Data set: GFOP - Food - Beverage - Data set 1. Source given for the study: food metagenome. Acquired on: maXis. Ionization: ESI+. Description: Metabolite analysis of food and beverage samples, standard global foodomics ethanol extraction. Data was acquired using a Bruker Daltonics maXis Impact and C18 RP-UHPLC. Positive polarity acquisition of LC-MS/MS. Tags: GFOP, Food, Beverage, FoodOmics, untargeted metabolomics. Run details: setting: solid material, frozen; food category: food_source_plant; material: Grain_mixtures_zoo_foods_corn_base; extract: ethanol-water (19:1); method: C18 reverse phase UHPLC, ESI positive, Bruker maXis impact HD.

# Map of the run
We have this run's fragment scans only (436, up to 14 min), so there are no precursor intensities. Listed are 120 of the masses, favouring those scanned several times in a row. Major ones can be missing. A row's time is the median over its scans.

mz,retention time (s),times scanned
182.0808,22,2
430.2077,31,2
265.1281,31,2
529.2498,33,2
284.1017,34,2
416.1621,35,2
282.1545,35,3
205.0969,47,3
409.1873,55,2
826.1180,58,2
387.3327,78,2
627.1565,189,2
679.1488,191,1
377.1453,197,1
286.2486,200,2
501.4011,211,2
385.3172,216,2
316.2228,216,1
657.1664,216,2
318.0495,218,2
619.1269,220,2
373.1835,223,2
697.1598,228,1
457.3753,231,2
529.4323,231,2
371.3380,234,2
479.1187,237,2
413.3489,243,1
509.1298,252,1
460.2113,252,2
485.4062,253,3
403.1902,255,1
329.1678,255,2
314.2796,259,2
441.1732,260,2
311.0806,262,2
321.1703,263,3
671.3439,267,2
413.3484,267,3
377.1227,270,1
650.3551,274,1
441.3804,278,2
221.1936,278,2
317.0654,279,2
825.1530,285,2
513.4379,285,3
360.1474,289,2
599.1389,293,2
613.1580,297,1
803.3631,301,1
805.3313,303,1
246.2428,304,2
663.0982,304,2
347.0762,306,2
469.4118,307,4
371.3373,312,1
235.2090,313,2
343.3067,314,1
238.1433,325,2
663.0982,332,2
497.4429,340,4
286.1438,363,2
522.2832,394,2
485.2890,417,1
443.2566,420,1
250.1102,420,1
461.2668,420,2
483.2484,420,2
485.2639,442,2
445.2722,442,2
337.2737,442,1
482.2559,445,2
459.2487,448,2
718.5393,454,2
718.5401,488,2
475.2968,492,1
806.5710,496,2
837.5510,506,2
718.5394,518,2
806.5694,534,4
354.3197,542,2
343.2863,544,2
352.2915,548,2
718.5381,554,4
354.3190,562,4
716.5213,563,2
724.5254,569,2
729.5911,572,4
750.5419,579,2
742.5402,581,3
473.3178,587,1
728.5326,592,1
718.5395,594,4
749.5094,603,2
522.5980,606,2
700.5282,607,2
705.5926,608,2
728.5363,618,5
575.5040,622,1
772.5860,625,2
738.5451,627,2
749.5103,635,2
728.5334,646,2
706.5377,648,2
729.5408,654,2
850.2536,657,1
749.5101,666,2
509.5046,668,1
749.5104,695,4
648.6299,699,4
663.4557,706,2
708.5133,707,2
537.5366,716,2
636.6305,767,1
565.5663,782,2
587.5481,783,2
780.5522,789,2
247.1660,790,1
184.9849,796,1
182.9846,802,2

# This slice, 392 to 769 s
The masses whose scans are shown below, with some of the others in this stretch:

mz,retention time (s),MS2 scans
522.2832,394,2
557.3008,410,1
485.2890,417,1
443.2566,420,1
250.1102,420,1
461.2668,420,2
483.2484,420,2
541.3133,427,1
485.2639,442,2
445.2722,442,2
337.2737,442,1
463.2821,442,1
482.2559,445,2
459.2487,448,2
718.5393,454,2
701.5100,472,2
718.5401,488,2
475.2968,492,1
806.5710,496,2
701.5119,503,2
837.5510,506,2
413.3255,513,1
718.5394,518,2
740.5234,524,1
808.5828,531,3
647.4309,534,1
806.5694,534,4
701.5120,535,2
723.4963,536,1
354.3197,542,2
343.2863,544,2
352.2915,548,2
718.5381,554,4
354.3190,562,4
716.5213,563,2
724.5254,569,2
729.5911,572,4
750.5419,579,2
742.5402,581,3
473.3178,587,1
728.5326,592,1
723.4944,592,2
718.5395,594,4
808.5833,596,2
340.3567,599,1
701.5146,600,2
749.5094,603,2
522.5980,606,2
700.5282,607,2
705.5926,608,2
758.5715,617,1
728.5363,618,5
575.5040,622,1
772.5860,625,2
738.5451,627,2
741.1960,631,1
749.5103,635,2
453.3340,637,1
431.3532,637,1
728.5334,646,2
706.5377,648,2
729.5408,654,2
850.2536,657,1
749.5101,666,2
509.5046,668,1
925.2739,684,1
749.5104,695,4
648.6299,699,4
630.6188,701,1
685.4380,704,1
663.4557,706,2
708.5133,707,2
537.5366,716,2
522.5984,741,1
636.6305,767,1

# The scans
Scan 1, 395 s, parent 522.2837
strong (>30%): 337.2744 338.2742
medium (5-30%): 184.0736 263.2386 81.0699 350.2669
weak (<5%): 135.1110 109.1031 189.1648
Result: Tentatively the lipid LPS 18:2 (C24H44NO9P, [M+H]+). Estimated probability 0.57.
Annotated peaks:
  m/z 350.2669 C21H36NO3+
  m/z 337.2744 C21H37O3+
  m/z 184.0736 C5H15NO4P+
  m/z 81.0699 C6H9+

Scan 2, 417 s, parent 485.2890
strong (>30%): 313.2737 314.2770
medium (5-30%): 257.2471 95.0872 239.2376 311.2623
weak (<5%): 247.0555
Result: Probably LPG 16:0, C22H45O9P, as [M+H]+. Estimated probability 0.87.
Annotated peaks:
  m/z 313.2737 C19H37O3+
  m/z 257.2471 C16H33O2+
  m/z 239.2376 C16H31O+

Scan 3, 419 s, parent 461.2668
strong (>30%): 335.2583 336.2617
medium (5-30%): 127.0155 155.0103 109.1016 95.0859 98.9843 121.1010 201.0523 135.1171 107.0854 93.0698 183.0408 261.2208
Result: C23H42O7P+; most likely C23H41O7P as [M+H]+. No structure assigned. Estimated probability 1.00. Likely class: Glycerophospholipids.
Candidates for C23H41O7P [M+H]+, with the chance of each:
  0.44 CCC=CCC=CCC=CCCCCCCCC(=O)OCC(O)COP(=O)(O)OCC
  0.04 CCC=CCC=CCC=CCCCCCCCC(=O)OC(CO)COP(=O)(O)OCC (in silico)
  0.52 something else
Annotated peaks:
  m/z 335.2583 C21H35O3+
  m/z 261.2208 C18H29O+
  m/z 201.0523 C5H14O6P+
  m/z 183.0408 C5H12O5P+
  m/z 155.0103 C3H8O5P+
  m/z 135.1171 C10H15+
  m/z 127.0155 C2H8O4P+
  m/z 121.1010 C9H13+
  m/z 109.1016 C8H13+
  m/z 107.0854 C8H11+
  m/z 98.9843 H4O4P+
  m/z 95.0859 C7H11+
  m/z 93.0698 C7H9+

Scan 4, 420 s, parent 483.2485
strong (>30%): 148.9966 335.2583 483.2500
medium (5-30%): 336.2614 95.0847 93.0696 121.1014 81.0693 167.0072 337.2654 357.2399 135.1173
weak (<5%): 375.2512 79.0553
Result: Elutes with scan 3, and together they fit one molecule, C23H41O7P, as [M+H]+ there and [M+Na]+ here. The ion is then C23H41NaO7P+.
Candidates for C23H41O7P [M+Na]+, with the chance of each:
  0.43 CCC=CCC=CCC=CCCCCCCCC(=O)OCC(O)COP(=O)(O)OCC
  0.03 CCC=CCC=CCC=CCCCCCCCC(=O)OC(CO)COP(=O)(O)OCC (in silico)
  0.54 something else
Annotated peaks:
  m/z 483.2500 C23H41NaO7P+ precursor
  m/z 335.2583 C21H35O3+
  m/z 167.0072 C2H9NaO5P+
  m/z 148.9966 C2H7NaO4P+
  m/z 135.1173 C10H15+
  m/z 121.1014 C9H13+
  m/z 95.0847 C7H11+
  m/z 93.0696 C7H9+
  m/z 81.0693 C6H9+

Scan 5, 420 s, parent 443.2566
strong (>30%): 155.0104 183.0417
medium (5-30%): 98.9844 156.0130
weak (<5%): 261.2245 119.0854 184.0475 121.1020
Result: Comes out with scan 3, and together they fit one molecule, C23H41O7P, as [M+H]+ there and [M+H-H2O]+ here. The ion is then C23H40O6P+.
Annotated peaks:
  m/z 183.0417 C5H12O5P+
  m/z 155.0104 C3H8O5P+
  m/z 119.0854 C9H11+
  m/z 98.9844 H4O4P+

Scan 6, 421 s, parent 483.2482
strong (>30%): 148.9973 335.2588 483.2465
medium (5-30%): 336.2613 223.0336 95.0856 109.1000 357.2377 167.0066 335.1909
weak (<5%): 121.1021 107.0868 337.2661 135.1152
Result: Elutes with scan 3, and the two masses fit one molecule, C23H41O7P, as [M+H]+ there and [M+Na]+ here. That would make the ion C23H41NaO7P+.
Candidates for C23H41O7P [M+Na]+, with the chance of each:
  0.43 CCC=CCC=CCC=CCCCCCCCC(=O)OCC(O)COP(=O)(O)OCC
  0.03 CCC=CCC=CCC=CCCCCCCCC(=O)OC(CO)COP(=O)(O)OCC (in silico)
  0.54 something else
Annotated peaks:
  m/z 483.2465 C23H41NaO7P+ precursor
  m/z 335.2588 C21H35O3+
  m/z 223.0336 C5H13NaO6P+
  m/z 148.9973 C2H7NaO4P+
  m/z 95.0856 C7H11+

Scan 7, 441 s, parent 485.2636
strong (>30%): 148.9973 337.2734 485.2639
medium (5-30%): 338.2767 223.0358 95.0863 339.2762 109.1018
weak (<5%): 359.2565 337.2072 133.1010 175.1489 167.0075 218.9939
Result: Tentatively CCCCCC=CCC=CCCCCCCCC(=O)OCC(O)COP(=O)(O)OCC or a related isomer (C23H43O7P, [M+Na]+). Estimated probability 0.52. Likely class: Glycerophospholipids.
Candidates for C23H43O7P [M+Na]+, with the chance of each:
  0.35 CCCCCC=CCC=CCCCCCCCC(=O)OCC(O)COP(=O)(O)OCC
  0.07 CCCCCC=CCC=CCCCCCCCC(=O)OCC(O)COP(=O)(OC)OC (in silico)
  0.58 something else
Annotated peaks:
  m/z 485.2639 C23H43NaO7P+ precursor
  m/z 359.2565 C21H36NaO3+
  m/z 337.2734 C21H37O3+
  m/z 148.9973 C2H7NaO4P+
  m/z 133.1010 C10H13+
  m/z 109.1018 C8H13+
  m/z 95.0863 C7H11+

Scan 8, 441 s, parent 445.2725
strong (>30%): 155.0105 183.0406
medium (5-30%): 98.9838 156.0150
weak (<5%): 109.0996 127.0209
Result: Tentative composition C23H42O6P+. This ion alone may not settle the call. Estimated probability 0.54.
Annotated peaks:
  m/z 183.0406 C5H12O5P+
  m/z 155.0105 C3H8O5P+
  m/z 98.9838 H4O4P+

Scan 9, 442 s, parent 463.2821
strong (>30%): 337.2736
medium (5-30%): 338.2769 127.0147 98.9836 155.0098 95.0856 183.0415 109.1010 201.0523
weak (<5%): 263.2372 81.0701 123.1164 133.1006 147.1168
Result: Appears at about the same time as scan 7, and together they fit one molecule, C23H43O7P, as [M+Na]+ there and [M+H]+ here. Tentatively CCCCCC=CCC=CCCCCCCCC(=O)OCC(O)COP(=O)(O)OCC or a related isomer (C23H43O7P, [M+H]+). Estimated probability 0.53. Likely class: Glycerophospholipids.
Candidates for C23H43O7P [M+H]+, with the chance of each:
  0.41 CCCCCC=CCC=CCCCCCCCC(=O)OCC(O)COP(=O)(O)OCC
  0.05 CCCCCC=CCC=CCCCCCCCC(=O)OC(CO)COP(=O)(O)OCC (in silico)
  0.54 something else
Annotated peaks:
  m/z 337.2736 C21H37O3+
  m/z 263.2372 C18H31O+
  m/z 201.0523 C5H14O6P+
  m/z 183.0415 C5H12O5P+
  m/z 155.0098 C3H8O5P+
  m/z 127.0147 C2H8O4P+
  m/z 109.1010 C8H13+
  m/z 98.9836 H4O4P+
  m/z 95.0856 C7H11+

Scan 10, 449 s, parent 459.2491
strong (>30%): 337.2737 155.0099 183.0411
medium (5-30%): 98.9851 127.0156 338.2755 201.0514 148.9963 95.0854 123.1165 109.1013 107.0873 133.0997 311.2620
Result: Composition C21H41NaO7P+; not identified further. A better scan would help confirm this.

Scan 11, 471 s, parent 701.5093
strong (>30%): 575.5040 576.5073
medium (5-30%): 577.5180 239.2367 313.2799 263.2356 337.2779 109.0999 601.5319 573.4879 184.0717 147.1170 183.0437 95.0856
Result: Tentatively 1-palmitoyl-2-linoleoyl-glycero-3-phosphoethanol, CCCCCC=CCC=CCCCCCCCC(=O)OC(COC(=O)CCCCCCCCCCCCCCC)COP(=O)(O)OCC or a related isomer (C39H73O8P, [M+H]+). Estimated probability 0.55. Likely class: Glycerophospholipids.
Annotated peaks:
  m/z 601.5319 C36H74O4P+ (C3O4 lost)
  m/z 577.5180 C37H69O4+
  m/z 575.5040 C37H67O4+
  m/z 573.4879 C37H65O4+
  m/z 263.2356 C18H31O+
  m/z 239.2367 C16H31O+
  m/z 183.0437 C12H7O2+
  m/z 147.1170 C11H15+
  m/z 95.0856 C7H11+

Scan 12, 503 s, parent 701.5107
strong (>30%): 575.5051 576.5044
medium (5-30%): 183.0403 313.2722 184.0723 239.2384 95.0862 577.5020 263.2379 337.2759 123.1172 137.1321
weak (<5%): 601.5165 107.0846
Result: Tentatively 1-palmitoyl-2-linoleoyl-glycero-3-phosphoethanol, CCCCCC=CCC=CCCCCCCCC(=O)OC(COC(=O)CCCCCCCCCCCCCCC)COP(=O)(O)OCC or a related isomer (C39H73O8P, [M+H]+). Estimated probability 0.55. Likely class: Glycerophospholipids.
Annotated peaks:
  m/z 601.5165 C39H69O4+
  m/z 575.5051 C37H67O4+
  m/z 313.2722 C19H37O3+
  m/z 137.1321 C10H17+
  m/z 123.1172 C9H15+
  m/z 107.0846 C8H11+
  m/z 95.0862 C7H11+

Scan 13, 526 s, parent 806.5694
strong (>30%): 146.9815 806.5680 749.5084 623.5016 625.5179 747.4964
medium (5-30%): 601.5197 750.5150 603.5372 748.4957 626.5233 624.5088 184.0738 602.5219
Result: Tentative composition C46H81NO8P+. Estimated probability 0.63.
Annotated peaks:
  m/z 806.5680 C46H81NO8P+ precursor
  m/z 750.5150 C43H75O8P+•
  m/z 749.5084 C43H74O8P+ (C3H7N lost)
  m/z 747.4964 C43H72O8P+ (C3H9N lost)
  m/z 624.5088 C37H71NO4P+
  m/z 603.5372 C42H69NO+•
  m/z 601.5197 C39H69O4+
  m/z 184.0738 C5H15NO4P+

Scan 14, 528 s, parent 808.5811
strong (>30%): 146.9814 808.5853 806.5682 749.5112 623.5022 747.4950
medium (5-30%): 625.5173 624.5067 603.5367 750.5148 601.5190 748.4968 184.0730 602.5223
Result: Tentative composition C44H84NNaO8P+. Estimated probability 0.52.
Annotated peaks:
  m/z 808.5853 C44H84NNaO8P+ precursor
  m/z 749.5112 C41H75NaO8P+ (C3H9N lost)
  m/z 624.5067 C35H72NNaO4P+
  m/z 601.5190 C39H69O4+
  m/z 146.9814 C2H5NaO4P+

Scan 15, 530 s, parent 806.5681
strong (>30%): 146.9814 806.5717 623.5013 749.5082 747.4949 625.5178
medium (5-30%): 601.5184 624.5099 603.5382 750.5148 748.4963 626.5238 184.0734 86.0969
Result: Tentative composition C46H81NO8P+. Estimated probability 0.63. Likely class: Glycerophospholipids.
Annotated peaks:
  m/z 806.5717 C46H81NO8P+ precursor
  m/z 750.5148 C43H75O8P+•
  m/z 749.5082 C43H74O8P+ (C3H7N lost)
  m/z 747.4949 C43H72O8P+ (C3H9N lost)
  m/z 603.5382 C42H69NO+•
  m/z 601.5184 C39H69O4+
  m/z 184.0734 C5H15NO4P+
  m/z 86.0969 C5H12N+

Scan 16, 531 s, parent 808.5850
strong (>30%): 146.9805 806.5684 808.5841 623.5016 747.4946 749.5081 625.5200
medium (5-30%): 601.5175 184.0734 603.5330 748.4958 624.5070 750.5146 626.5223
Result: Tentative composition C44H84NNaO8P+. Estimated probability 0.52. Likely class: Glycerophospholipids.
Annotated peaks:
  m/z 808.5841 C44H84NNaO8P+ precursor
  m/z 750.5146 C41H76NaO8P+•
  m/z 749.5081 C41H75NaO8P+ (C3H9N lost)
  m/z 625.5200 C41H69O4+
  m/z 146.9805 C2H5NaO4P+

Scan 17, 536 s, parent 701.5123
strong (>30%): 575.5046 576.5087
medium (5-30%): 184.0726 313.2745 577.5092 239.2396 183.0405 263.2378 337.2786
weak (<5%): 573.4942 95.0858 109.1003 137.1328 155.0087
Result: Tentatively 1-palmitoyl-2-linoleoyl-glycero-3-phosphoethanol, CCCCCC=CCC=CCCCCCCCC(=O)OC(COC(=O)CCCCCCCCCCCCCCC)COP(=O)(O)OCC or a related isomer (C39H73O8P, [M+H]+). Estimated probability 0.55. Likely class: Glycerophospholipids.
Annotated peaks:
  m/z 575.5046 C37H67O4+
  m/z 313.2745 C19H37O3+
  m/z 263.2378 C18H31O+
  m/z 183.0405 C5H12O5P+
  m/z 137.1328 C10H17+
  m/z 109.1003 C8H13+
  m/z 95.0858 C7H11+

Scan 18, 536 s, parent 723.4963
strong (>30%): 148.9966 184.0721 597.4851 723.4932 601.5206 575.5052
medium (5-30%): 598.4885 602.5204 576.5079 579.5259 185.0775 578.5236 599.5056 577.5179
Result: Not annotated.

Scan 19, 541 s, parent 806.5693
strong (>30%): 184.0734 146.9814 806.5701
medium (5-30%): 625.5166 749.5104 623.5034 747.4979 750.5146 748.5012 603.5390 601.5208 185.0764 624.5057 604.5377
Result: C46H81NO8P+; most likely C46H80NO8P as [M+H]+. No structure assigned. Estimated probability 0.93.
Annotated peaks:
  m/z 806.5701 C46H81NO8P+ precursor
  m/z 749.5104 C43H74O8P+ (C3H7N lost)
  m/z 747.4979 C43H72O8P+ (C3H9N lost)
  m/z 623.5034 C41H67O4+
  m/z 184.0734 C5H15NO4P+

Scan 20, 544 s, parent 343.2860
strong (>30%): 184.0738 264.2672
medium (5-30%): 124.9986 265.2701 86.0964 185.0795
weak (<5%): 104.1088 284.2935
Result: Tentative formulas, best first: C21H35N4+ 0.41. Fragments with one fitting formula: 86.0964 C5H12N+.

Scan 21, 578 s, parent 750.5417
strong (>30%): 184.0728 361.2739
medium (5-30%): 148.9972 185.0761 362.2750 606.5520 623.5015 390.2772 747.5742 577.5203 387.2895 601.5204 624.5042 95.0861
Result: Composition C43H77NO7P+; not identified further. Estimated probability 0.96.
Annotated peaks:
  m/z 387.2895 C25H39O3+
  m/z 361.2739 C23H37O3+
  m/z 184.0728 C5H15NO4P+
  m/z 95.0861 C7H11+

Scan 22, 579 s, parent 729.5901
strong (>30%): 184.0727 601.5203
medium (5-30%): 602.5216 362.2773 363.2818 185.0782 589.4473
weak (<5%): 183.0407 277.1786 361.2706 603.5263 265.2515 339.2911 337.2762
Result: Lipid: SM 36:2;O2 (C41H81N2O6P, [M+H]+).
Annotated peaks:
  m/z 277.1786 C17H25O3+
  m/z 184.0727 C5H15NO4P+

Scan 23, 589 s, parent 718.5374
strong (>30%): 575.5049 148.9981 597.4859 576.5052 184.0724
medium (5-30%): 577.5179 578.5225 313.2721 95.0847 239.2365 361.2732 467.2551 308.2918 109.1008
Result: Tentative composition C39H77NO8P+. Estimated probability 0.64.
Annotated peaks:
  m/z 597.4859 C32H70O7P+
  m/z 577.5179 C37H69O4+
  m/z 575.5049 C37H67O4+
  m/z 361.2732 C23H37O3+
  m/z 313.2721 C19H37O3+
  m/z 239.2365 C16H31O+
  m/z 184.0724 C5H15NO4P+
  m/z 109.1008 C8H13+
  m/z 95.0847 C7H11+

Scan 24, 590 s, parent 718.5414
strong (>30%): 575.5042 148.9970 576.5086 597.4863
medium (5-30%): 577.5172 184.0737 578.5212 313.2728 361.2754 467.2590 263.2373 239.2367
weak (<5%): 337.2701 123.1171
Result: Tentative composition C39H77NO8P+. Estimated probability 0.64.
Annotated peaks:
  m/z 597.4863 C32H70O7P+
  m/z 577.5172 C37H69O4+
  m/z 575.5042 C37H67O4+
  m/z 313.2728 C19H37O3+
  m/z 263.2373 C18H31O+
  m/z 239.2367 C16H31O+
  m/z 184.0737 C5H15NO4P+
  m/z 123.1171 C9H15+

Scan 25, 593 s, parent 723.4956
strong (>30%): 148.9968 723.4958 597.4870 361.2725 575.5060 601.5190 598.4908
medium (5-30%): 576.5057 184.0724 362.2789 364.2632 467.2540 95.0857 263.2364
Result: Tentatively CCCCCC=CCC=CCCCCCCCC(=O)OCC(COP(=O)(O)OCC)OC(=O)CCCCCCCCCCCCCCC or a related isomer (C39H73O8P, [M+Na]+). Estimated probability 0.52. Likely class: Glycerophospholipids.
Annotated peaks:
  m/z 723.4958 C39H73NaO8P+ precursor
  m/z 598.4908 C37H67NaO4+•
  m/z 467.2540 C23H41NaO6P+
  m/z 263.2364 C18H31O+
  m/z 148.9968 C2H7NaO4P+
  m/z 95.0857 C7H11+

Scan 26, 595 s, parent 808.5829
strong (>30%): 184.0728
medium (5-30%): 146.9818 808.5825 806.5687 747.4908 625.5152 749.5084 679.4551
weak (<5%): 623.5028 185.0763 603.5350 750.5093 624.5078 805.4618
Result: Tentatively the lipid PC 38:5 (C46H82NO8P, [M+H]+). Estimated probability 0.55.
Annotated peaks:
  m/z 808.5825 C46H83NO8P+ precursor
  m/z 749.5084 C43H74O8P+ (C3H9N lost)
  m/z 184.0728 C5H15NO4P+

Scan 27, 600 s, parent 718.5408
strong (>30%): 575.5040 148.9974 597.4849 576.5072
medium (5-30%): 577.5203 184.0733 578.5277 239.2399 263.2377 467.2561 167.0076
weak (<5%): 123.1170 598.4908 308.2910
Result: Tentative composition C39H77NO8P+. Estimated probability 0.64.
Annotated peaks:
  m/z 597.4849 C32H70O7P+
  m/z 578.5277 C33H73NO4P+
  m/z 577.5203 C37H69O4+
  m/z 575.5040 C37H67O4+
  m/z 263.2377 C18H31O+
  m/z 184.0733 C5H15NO4P+
  m/z 123.1170 C9H15+

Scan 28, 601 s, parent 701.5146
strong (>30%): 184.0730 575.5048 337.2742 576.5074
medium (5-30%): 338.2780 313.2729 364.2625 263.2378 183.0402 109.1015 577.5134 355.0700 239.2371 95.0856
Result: Fragments with one fitting formula: 109.1015 C8H13+, 95.0856 C7H11+.

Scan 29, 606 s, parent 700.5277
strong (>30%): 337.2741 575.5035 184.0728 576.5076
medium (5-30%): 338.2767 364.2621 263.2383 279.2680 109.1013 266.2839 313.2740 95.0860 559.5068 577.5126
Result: Composition C39H75NO7P+; not identified further. Estimated probability 1.00. Likely class: Glycerophospholipids.
Annotated peaks:
  m/z 575.5035 C37H67O4+
  m/z 559.5068 C37H67O3+
  m/z 337.2741 C21H37O3+
  m/z 313.2740 C19H37O3+
  m/z 279.2680 C19H35O+
  m/z 266.2839 C18H36N+
  m/z 184.0728 C5H15NO4P+
  m/z 109.1013 C8H13+
  m/z 95.0860 C7H11+

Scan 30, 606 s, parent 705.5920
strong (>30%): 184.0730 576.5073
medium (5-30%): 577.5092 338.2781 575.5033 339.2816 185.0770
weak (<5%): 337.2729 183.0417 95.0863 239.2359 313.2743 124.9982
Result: Fragments are those of a sphingomyelin. Mass fits SM 34:0;O2, C39H81N2O6P, as [M+H]+. Sum composition; the individual chains are not resolved.
Annotated peaks:
  m/z 184.0730 C5H15NO4P+

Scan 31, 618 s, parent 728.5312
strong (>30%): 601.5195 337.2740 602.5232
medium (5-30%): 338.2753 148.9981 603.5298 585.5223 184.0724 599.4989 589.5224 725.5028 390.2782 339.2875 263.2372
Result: Unassigned.

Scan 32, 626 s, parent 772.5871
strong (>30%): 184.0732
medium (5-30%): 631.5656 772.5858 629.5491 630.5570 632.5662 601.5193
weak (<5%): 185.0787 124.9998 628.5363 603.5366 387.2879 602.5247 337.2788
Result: Composition C43H83NO8P+; not identified further. Estimated probability 0.98. Likely class: Glycerophospholipids.
Annotated peaks:
  m/z 631.5656 C41H75O4+
  m/z 630.5570 C37H77NO4P+
  m/z 629.5491 C41H73O4+
  m/z 601.5193 C39H69O4+
  m/z 184.0732 C5H15NO4P+

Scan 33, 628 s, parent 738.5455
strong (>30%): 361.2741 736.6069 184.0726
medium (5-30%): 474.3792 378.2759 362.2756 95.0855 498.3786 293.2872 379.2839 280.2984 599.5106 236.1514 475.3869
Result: Composition C42H77NO7P+; not identified further. Estimated probability 1.00. Likely class: Glycerophospholipids.
Annotated peaks:
  m/z 379.2839 C23H39O4+
  m/z 378.2759 C19H41NO4P+
  m/z 361.2741 C23H37O3+
  m/z 280.2984 C19H38N+
  m/z 184.0726 C5H15NO4P+
  m/z 95.0855 C7H11+

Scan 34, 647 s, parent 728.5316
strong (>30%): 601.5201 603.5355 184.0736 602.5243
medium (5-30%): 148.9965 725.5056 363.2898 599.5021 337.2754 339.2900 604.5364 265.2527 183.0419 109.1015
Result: Fragments with one fitting formula: 109.1015 C8H13+.

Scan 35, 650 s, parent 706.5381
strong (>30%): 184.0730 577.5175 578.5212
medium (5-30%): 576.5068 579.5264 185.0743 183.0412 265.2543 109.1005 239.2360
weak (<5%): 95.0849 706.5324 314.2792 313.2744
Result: [M+H]+ of PC 30:0, C38H76NO8P (rule-based lipid annotation).
Annotated peaks:
  m/z 706.5324 C38H77NO8P+ precursor
  m/z 577.5175 C37H69O4+
  m/z 313.2744 C19H37O3+
  m/z 239.2360 C16H31O+
  m/z 184.0730 C5H15NO4P+
  m/z 183.0412 C5H12O5P+
  m/z 109.1005 C8H13+
  m/z 95.0849 C7H11+

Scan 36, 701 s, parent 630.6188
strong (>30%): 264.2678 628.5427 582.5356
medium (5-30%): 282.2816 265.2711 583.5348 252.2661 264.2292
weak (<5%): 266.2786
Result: Fragments are those of a ceramide. Mass fits Cer 18:1;O2/24:1, C42H81NO3, as [M+H-H2O]+. Double-bond positions are not determined.
Annotated peaks:
  m/z 264.2678 C18H34N+

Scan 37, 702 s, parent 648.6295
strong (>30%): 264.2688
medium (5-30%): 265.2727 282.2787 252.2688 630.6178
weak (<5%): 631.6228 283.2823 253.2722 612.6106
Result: Appears at about the same time as scan 36, and together they fit one molecule, C42H81NO3, as [M+H-H2O]+ there and [M+H]+ here. Cer 18:1;O2/24:1, C42H81NO3, [M+H]+; ceramide by its class-specific fragments. Double-bond positions are not determined.
Annotated peaks:
  m/z 630.6178 C42H80NO2+ (H2O lost)
  m/z 282.2787 C18H36NO+
  m/z 264.2688 C18H34N+
  m/z 252.2688 C17H34N+

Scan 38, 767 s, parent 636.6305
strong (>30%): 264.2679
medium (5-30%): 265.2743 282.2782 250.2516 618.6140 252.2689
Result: The fragments point to ceramide: Cer 18:1;O2/23:0, C41H81NO3, [M+H]+. Double-bond positions are not determined.
Annotated peaks:
  m/z 282.2782 C18H36NO+
  m/z 264.2679 C18H34N+
  m/z 252.2689 C17H34N+
  m/z 250.2516 C17H32N+

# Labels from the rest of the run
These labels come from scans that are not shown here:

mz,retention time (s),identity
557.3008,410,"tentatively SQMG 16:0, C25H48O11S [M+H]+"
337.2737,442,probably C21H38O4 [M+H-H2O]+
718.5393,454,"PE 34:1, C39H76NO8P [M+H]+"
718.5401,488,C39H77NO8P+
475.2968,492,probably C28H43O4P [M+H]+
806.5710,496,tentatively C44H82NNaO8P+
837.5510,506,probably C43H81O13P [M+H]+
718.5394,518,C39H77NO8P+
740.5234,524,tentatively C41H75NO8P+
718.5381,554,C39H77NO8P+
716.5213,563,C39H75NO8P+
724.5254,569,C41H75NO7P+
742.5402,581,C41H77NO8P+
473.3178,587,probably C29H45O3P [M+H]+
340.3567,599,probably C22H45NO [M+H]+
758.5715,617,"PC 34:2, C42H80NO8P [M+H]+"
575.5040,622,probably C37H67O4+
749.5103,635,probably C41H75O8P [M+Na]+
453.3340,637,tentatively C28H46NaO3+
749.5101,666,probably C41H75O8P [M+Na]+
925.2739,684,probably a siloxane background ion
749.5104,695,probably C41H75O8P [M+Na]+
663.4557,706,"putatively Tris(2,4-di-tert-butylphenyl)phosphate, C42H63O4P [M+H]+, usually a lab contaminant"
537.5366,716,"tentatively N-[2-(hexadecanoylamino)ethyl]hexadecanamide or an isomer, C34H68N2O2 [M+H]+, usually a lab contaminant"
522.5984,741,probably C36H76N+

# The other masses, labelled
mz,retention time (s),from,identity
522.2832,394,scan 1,"tentatively LPS 18:2, C24H44NO9P [M+H]+"
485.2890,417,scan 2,"likely LPG 16:0, C22H45O9P [M+H]+"
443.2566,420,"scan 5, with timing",probably [M+H-H2O]+ of the molecule that gives 461.2668 (C23H41O7P)
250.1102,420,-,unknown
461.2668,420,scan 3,probably C23H41O7P [M+H]+
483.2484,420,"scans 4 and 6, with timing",probably [M+Na]+ of the molecule that gives 461.2668 (C23H41O7P)
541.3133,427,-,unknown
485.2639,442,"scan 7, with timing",probably [M+Na]+ of the molecule that gives 463.2821 (tentatively CCCCCC=CCC=CCCCCCCCC(=O)OCC(O)COP(=O)(O)OCC or an isomer)
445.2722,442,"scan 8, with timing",probably [M+H-H2O]+ of the molecule that gives 463.2821 (tentatively CCCCCC=CCC=CCCCCCCCC(=O)OCC(O)COP(=O)(O)OCC or an isomer)
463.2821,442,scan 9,"tentatively CCCCCC=CCC=CCCCCCCCC(=O)OCC(O)COP(=O)(O)OCC or an isomer, C23H43O7P [M+H]+"
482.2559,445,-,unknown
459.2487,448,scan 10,probably C21H41NaO7P+
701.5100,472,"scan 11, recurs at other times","tentatively 1-palmitoyl-2-linoleoyl-glycero-3-phosphoethanol or an isomer, C39H73O8P [M+H]+ (perhaps background, or a peak's tail)"
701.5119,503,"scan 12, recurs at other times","tentatively 1-palmitoyl-2-linoleoyl-glycero-3-phosphoethanol or an isomer, C39H73O8P [M+H]+ (perhaps background, or a peak's tail)"
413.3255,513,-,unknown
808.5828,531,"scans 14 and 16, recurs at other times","tentatively C44H84NNaO8P+ (perhaps background, or a peak's tail)"
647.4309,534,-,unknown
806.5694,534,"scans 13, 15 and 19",probably C46H80NO8P [M+H]+
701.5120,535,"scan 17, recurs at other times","tentatively 1-palmitoyl-2-linoleoyl-glycero-3-phosphoethanol or an isomer, C39H73O8P [M+H]+ (perhaps background, or a peak's tail)"
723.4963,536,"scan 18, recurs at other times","unknown (perhaps background, or a peak's tail)"
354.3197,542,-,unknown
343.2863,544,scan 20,unknown
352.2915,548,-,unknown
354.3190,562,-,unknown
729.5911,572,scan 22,"SM 36:2;O2, C41H81N2O6P [M+H]+"
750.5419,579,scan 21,C43H77NO7P+
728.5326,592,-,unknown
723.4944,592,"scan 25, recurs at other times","tentatively CCCCCC=CCC=CCCCCCCCC(=O)OCC(COP(=O)(O)OCC)OC(=O)CCCCCCCCCCCCCCC or an isomer, C39H73O8P [M+Na]+ (perhaps background, or a peak's tail)"
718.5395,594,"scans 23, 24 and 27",tentatively C39H77NO8P+
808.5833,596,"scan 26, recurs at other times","tentatively PC 38:5, C46H82NO8P [M+H]+ (perhaps background, or a peak's tail)"
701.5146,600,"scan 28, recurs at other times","unknown (perhaps background, or a peak's tail)"
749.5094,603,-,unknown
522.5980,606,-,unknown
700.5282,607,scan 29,C39H75NO7P+
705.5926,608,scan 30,"SM 34:0;O2, C39H81N2O6P [M+H]+"
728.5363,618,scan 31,unknown
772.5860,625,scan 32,C43H83NO8P+
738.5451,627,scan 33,C42H77NO7P+
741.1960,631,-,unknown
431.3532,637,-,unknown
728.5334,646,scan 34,unknown
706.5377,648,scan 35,"PC 30:0, C38H76NO8P [M+H]+"
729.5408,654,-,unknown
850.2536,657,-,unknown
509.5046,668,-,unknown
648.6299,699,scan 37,"Cer 18:1;O2/24:1, C42H81NO3 [M+H]+"
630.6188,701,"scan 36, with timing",probably [M+H-H2O]+ of the molecule that gives 648.6299 (Cer 18:1;O2/24:1)
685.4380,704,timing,"probably [M+Na]+ of the molecule that gives 663.4557 (putatively Tris(2,4-di-tert-butylphenyl)phosphate), usually a lab contaminant"
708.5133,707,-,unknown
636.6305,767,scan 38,"Cer 18:1;O2/23:0, C41H81NO3 [M+H]+"

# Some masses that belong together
- At 420 s, 3 masses probably come from one molecule, C23H41O7P: 461.2668 [M+H]+, 483.2484 [M+Na]+ and 443.2566 [M+H-H2O]+.
- At 442 s, 3 masses probably come from one molecule, tentatively CCCCCC=CCC=CCCCCCCCC(=O)OCC(O)COP(=O)(O)OCC or an isomer (C23H43O7P): 463.2821 [M+H]+, 485.2639 [M+Na]+ and 445.2722 [M+H-H2O]+.
- At 699 s, 2 masses probably come from one molecule, Cer 18:1;O2/24:1 (C42H81NO3): 648.6299 [M+H]+ and 630.6188 [M+H-H2O]+.
- At 706 s, 2 masses probably come from one molecule, putatively Tris(2,4-di-tert-butylphenyl)phosphate (C42H63O4P), usually a lab contaminant: 663.4557 [M+H]+ and 685.4380 [M+Na]+.